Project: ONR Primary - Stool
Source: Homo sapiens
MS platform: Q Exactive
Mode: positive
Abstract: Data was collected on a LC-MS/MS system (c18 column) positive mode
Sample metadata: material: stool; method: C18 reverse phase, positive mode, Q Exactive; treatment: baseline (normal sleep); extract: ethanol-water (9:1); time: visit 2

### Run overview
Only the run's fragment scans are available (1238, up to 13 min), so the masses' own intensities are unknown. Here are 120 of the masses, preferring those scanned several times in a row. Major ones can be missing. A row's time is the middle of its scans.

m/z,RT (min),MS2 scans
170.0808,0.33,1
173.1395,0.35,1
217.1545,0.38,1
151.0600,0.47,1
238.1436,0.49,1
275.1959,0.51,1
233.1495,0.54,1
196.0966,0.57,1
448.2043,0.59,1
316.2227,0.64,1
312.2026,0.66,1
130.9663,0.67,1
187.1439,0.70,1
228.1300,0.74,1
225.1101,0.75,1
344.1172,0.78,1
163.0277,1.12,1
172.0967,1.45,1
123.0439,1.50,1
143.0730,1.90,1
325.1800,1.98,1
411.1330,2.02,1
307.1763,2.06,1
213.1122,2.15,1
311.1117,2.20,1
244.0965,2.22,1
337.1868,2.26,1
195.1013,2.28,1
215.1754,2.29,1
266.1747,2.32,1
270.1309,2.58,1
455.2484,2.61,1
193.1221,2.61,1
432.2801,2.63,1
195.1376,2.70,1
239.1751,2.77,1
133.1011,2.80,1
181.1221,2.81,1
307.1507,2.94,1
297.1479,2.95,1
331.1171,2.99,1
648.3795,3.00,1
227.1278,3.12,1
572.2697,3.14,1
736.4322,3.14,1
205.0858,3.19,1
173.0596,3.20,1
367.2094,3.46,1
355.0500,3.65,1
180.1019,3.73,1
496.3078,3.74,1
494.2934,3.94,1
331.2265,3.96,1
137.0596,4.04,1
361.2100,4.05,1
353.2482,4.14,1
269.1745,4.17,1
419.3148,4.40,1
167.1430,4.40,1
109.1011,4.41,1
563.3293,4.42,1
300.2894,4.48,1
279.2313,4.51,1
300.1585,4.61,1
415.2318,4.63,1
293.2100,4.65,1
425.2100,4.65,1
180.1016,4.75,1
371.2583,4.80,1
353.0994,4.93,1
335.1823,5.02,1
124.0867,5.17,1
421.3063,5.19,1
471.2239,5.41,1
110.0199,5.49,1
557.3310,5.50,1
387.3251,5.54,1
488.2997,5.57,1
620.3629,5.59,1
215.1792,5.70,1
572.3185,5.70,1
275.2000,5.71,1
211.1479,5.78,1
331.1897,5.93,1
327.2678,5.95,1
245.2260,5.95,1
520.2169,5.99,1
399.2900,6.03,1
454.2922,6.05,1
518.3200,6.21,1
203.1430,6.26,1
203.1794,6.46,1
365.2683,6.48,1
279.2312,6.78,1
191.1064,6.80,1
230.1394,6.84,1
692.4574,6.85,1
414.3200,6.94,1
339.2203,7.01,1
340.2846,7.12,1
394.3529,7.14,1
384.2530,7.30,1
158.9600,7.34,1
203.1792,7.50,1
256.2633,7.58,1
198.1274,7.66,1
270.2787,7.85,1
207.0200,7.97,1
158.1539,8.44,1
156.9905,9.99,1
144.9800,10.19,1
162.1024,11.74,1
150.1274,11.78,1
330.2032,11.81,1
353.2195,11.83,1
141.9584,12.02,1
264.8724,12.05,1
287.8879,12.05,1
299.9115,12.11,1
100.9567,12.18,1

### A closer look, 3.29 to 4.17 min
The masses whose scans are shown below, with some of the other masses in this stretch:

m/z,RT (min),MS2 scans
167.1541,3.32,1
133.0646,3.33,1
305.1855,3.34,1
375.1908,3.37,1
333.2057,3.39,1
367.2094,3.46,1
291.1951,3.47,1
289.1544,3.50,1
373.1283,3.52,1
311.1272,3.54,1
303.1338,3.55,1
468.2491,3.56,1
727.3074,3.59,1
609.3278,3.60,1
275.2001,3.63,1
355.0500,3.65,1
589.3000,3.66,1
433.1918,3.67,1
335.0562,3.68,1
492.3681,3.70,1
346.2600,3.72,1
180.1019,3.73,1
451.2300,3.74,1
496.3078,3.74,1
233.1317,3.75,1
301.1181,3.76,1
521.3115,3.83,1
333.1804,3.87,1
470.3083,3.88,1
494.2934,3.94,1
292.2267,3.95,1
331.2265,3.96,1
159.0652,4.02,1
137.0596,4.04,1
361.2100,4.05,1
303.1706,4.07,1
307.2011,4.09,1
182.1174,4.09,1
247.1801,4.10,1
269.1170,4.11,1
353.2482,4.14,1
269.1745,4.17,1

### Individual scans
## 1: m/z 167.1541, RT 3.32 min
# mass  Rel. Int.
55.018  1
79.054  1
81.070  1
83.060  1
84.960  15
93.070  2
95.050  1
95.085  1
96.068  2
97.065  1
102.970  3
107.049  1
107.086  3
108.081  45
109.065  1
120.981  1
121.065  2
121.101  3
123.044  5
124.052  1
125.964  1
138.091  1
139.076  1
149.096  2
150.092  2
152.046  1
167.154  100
Best ion formula, uncertain: C10H19N2+. The call may need more than this one scan. Confidence 0.82.
Peaks: 93.070 C7H9+ loss of C3H10N2; 107.086 C8H11+ loss of C2H8N2; 108.081 C7H10N+ loss of C3H9N; 121.101 C9H13+ loss of CH6N2; 167.154 C10H19N2+ (precursor)

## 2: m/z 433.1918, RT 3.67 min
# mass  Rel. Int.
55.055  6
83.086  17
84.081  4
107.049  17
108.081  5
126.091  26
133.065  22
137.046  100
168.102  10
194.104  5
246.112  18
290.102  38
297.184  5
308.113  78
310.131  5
Low-mass fragments fit 137.046 C5H5N4O+, 126.091 C7H12NO+, 107.049 C7H7O+, 83.086 C6H11+, 55.055 C4H7+.

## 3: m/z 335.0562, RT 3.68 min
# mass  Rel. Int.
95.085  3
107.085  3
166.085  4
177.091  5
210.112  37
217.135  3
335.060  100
Low-mass fragments fit 107.085 C8H11+, 95.085 C7H11+.

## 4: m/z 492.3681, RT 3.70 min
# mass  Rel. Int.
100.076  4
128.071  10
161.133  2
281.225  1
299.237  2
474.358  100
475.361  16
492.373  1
Likely formula C29H49NO5 ([M+H]+, ion C29H50NO5+). Confidence 0.91. Likely class: Steroids and steroid derivatives.
Peaks: 100.076 C5H10NO+; 128.071 C6H10NO2+; 474.358 C29H48NO4+ loss of H2O; 492.373 C29H50NO5+ (precursor)

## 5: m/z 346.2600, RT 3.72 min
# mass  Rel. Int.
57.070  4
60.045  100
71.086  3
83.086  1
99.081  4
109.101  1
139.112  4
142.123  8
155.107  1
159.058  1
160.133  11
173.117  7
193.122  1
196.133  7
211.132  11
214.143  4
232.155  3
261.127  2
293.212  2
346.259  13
Low-mass fragments fit 173.117 C9H17O3+, 160.133 C8H18NO2+, 142.123 C8H16NO+, 60.045 C2H6NO+.

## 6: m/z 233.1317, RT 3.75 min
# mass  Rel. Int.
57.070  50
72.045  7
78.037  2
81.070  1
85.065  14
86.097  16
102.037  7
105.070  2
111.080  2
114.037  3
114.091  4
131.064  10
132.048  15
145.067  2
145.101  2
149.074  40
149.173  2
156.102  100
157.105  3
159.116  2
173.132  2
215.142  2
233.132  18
Likely formula C10H20N2O2S ([M+H]+, ion C10H21N2O2S+). Confidence 0.99. Likely class: Carboxylic acids and derivatives.
Candidates for C10H20N2O2S [M+H]+, with the chance of each: CCC(C)C(=O)NCCC(=O)NCCS (in silico) (0.15); not listed (0.85)
Peaks: 57.070 C4H9+ loss of C6H12N2O2S; 72.045 C3H6NO+ loss of C7H15NOS; 85.065 C5H9O+ loss of C5H12N2OS; 86.097 C5H12N+ loss of C5H9NO2S; 102.037 C4H8NS+ loss of C6H13NO2; 131.064 C5H11N2S+ loss of C5H10O2; 132.048 C5H10NOS+ loss of C5H11NO; 149.074 C5H13N2OS+ loss of C5H8O; 156.102 C8H14NO2+ loss of C2H7NS; 233.132 C10H21N2O2S+ (precursor)

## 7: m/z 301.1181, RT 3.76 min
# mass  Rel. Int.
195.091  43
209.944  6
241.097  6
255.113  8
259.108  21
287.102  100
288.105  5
Likely formula C16H16N2O4 ([M+H]+, ion C16H17N2O4+). Confidence 0.97.
Candidates for C16H16N2O4 [M+H]+, with the chance of each: COC(=O)c1ccc(NC(Cc2ccccc2)C(=O)O)cn1 (in silico) (0.16); not listed (0.84)
Peaks: 195.091 C13H11N2+ loss of C3H6O4; 241.097 C14H13N2O2+ loss of C2H4O2; 255.113 C15H15N2O2+ loss of CH2O2; 259.108 C14H15N2O3+ loss of C2H2O; 287.102 C15H15N2O4+ loss of CH2

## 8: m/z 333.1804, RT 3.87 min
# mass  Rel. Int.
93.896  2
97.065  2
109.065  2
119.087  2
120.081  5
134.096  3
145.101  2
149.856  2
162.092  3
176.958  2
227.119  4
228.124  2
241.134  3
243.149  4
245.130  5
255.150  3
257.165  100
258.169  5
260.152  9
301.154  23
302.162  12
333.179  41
Likely formula C18H24N2O4 ([M+H]+, ion C18H25N2O4+). Confidence 0.96.
Peaks: 120.081 C8H10N+; 243.149 C15H19N2O+ loss of C3H6O3; 257.165 C16H21N2O+ loss of C2H4O3; 301.154 C17H21N2O3+ loss of CH4O; 302.162 C17H22N2O3+•; 333.179 C18H25N2O4+ (precursor)

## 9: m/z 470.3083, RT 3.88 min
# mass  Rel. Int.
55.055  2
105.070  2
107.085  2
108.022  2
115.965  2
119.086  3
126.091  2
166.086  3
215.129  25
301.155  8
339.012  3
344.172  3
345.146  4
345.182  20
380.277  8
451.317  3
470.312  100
Low-mass fragments fit 166.086 C9H12NO2+, 126.091 C7H12NO+, 119.086 C9H11+, 105.070 C8H9+, 55.055 C4H7+.

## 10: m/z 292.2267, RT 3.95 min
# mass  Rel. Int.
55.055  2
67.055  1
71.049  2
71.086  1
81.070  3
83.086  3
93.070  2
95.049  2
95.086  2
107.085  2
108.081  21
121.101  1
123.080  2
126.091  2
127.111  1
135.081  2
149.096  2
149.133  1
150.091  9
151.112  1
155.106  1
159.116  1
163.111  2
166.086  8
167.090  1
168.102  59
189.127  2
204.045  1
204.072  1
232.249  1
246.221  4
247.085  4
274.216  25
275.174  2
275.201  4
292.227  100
Ion formula C18H30NO2+; adduct and structure open. Confidence 0.99.
Peaks: 81.070 C6H9+; 83.086 C6H11+; 108.081 C7H10N+ loss of C11H20O2; 150.091 C9H12NO+ loss of C9H18O; 166.086 C9H12NO2+ loss of C9H18; 168.102 C9H14NO2+ loss of C9H16; 246.221 C17H28N+ loss of CH2O2; 274.216 C18H28NO+ loss of H2O; 275.201 C18H27O2+ loss of NH3; 292.227 C18H30NO2+ (precursor)

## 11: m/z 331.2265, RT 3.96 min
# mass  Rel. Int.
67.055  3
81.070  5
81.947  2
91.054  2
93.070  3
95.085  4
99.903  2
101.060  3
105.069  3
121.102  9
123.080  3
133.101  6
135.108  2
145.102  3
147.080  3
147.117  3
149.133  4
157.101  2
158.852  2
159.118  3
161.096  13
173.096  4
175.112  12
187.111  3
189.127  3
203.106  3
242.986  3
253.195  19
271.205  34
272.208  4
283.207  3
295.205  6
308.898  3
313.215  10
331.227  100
Ion formula C21H31O3+; adduct and structure open. Confidence 1.00.
Peaks: 67.055 C5H7+; 81.070 C6H9+; 91.054 C7H7+; 93.070 C7H9+; 95.085 C7H11+; 101.060 C5H9O2+; 105.069 C8H9+; 121.102 C9H13+; 123.080 C8H11O+; 133.101 C10H13+ loss of C11H18O3; 145.102 C11H13+ loss of C10H18O3; 147.080 C10H11O+ loss of C11H20O2; 147.117 C11H15+ loss of C10H16O3; 149.133 C11H17+ loss of C10H14O3; 157.101 C12H13+ loss of C9H18O3; 159.118 C12H15+ loss of C9H16O3; 161.096 C11H13O+ loss of C10H18O2; 173.096 C12H13O+ loss of C9H18O2; 175.112 C12H15O+ loss of C9H16O2; 189.127 C13H17O+ loss of C8H14O2; 203.106 C13H15O2+ loss of C8H16O; 253.195 C19H25+ loss of C2H6O3; 271.205 C19H27O+ loss of C2H4O2; 295.205 C21H27O+ loss of 2 H2O; 313.215 C21H29O2+ loss of H2O; 331.227 C21H31O3+ (precursor)

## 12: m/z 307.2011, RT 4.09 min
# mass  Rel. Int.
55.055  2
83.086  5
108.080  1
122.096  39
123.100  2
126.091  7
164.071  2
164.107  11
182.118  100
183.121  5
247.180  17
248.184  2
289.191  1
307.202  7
Best ion formula, uncertain: C17H27N2O3+. Confidence 0.51.
Peaks: 83.086 C6H11+; 122.096 C8H12N+ loss of C9H15NO3; 126.091 C7H12NO+ loss of C10H15NO2; 164.107 C10H14NO+ loss of C7H13NO2; 182.118 C10H16NO2+ loss of C7H11NO; 247.180 C15H23N2O+ loss of C2H4O2; 307.202 C17H27N2O3+ (precursor)

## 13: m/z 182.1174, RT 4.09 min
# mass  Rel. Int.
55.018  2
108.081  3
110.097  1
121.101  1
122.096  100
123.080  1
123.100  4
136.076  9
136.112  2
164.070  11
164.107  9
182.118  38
Ion formula C10H16NO2+; adduct and structure open. Confidence 1.00.
Peaks: 122.096 C8H12N+ loss of C2H4O2; 136.076 C8H10NO+ loss of C2H6O; 164.107 C10H14NO+ loss of H2O; 182.118 C10H16NO2+ (precursor)

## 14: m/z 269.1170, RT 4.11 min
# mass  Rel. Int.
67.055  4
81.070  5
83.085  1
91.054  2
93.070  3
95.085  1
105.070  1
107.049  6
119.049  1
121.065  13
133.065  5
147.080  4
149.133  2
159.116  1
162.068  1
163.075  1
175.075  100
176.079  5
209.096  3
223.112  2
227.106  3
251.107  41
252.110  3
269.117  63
Ion formula C17H17O3+; adduct and structure open. Confidence 1.00.
Peaks: 81.070 C6H9+ loss of C11H8O3; 107.049 C7H7O+ loss of C10H10O2; 121.065 C8H9O+ loss of C9H8O2; 133.065 C9H9O+ loss of C8H8O2; 175.075 C11H11O2+ loss of C6H6O; 251.107 C17H15O2+ loss of H2O; 269.117 C17H17O3+ (precursor)

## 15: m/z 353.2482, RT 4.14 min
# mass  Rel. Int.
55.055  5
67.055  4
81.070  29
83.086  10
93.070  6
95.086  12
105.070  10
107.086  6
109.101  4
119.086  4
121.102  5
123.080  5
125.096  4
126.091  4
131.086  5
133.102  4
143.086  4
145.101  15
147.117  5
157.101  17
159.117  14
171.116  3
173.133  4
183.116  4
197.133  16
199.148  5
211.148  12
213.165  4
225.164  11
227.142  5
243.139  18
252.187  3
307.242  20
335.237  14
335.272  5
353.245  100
Ion formula C24H33O2+; adduct and structure open. Confidence 1.00. Likely class: Steroids and steroid derivatives.
Peaks: 55.055 C4H7+; 67.055 C5H7+; 81.070 C6H9+; 83.086 C6H11+; 93.070 C7H9+; 95.086 C7H11+; 105.070 C8H9+; 107.086 C8H11+; 109.101 C8H13+; 119.086 C9H11+; 121.102 C9H13+; 123.080 C8H11O+; 125.096 C8H13O+; 131.086 C10H11+; 133.102 C10H13+; 143.086 C11H11+; 145.101 C11H13+; 147.117 C11H15+; 157.101 C12H13+ loss of C12H20O2; 159.117 C12H15+ loss of C12H18O2; 171.116 C13H15+ loss of C11H18O2; 173.133 C13H17+ loss of C11H16O2; 183.116 C14H15+ loss of C10H18O2; 197.133 C15H17+ loss of C9H16O2; 199.148 C15H19+ loss of C9H14O2; 211.148 C16H19+ loss of C8H14O2; 225.164 C17H21+ loss of C7H12O2; 252.187 C19H24+•; 307.242 C23H31+ loss of CH2O2; 335.237 C24H31O+ loss of H2O; 353.245 C24H33O2+ (precursor)

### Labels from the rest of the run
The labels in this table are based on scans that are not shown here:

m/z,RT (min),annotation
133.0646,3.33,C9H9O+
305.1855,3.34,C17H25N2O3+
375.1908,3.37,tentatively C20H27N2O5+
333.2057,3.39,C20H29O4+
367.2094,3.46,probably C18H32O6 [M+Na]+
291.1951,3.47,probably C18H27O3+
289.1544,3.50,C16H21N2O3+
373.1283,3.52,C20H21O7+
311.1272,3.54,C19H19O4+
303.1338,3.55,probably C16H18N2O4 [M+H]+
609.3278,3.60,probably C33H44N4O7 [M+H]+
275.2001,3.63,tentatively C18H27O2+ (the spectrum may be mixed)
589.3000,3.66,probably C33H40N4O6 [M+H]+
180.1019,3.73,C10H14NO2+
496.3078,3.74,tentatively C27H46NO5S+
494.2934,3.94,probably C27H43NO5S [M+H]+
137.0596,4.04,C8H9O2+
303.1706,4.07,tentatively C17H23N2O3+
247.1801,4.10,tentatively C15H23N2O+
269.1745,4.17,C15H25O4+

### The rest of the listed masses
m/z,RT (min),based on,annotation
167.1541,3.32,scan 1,tentatively C10H19N2+
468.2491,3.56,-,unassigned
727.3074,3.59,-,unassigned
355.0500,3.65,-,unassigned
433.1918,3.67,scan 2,unassigned
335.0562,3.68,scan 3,unassigned
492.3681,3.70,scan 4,probably C29H49NO5 [M+H]+
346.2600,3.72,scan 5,unassigned
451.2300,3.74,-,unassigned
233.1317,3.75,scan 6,probably C10H20N2O2S [M+H]+
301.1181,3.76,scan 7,probably C16H16N2O4 [M+H]+
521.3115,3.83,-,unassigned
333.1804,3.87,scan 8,probably C18H24N2O4 [M+H]+
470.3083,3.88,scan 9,unassigned
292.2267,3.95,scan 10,C18H30NO2+
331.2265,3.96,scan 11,C21H31O3+
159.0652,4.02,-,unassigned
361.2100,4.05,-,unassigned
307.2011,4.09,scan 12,tentatively C17H27N2O3+
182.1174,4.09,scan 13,C10H16NO2+
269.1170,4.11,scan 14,C17H17O3+
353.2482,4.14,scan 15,C24H33O2+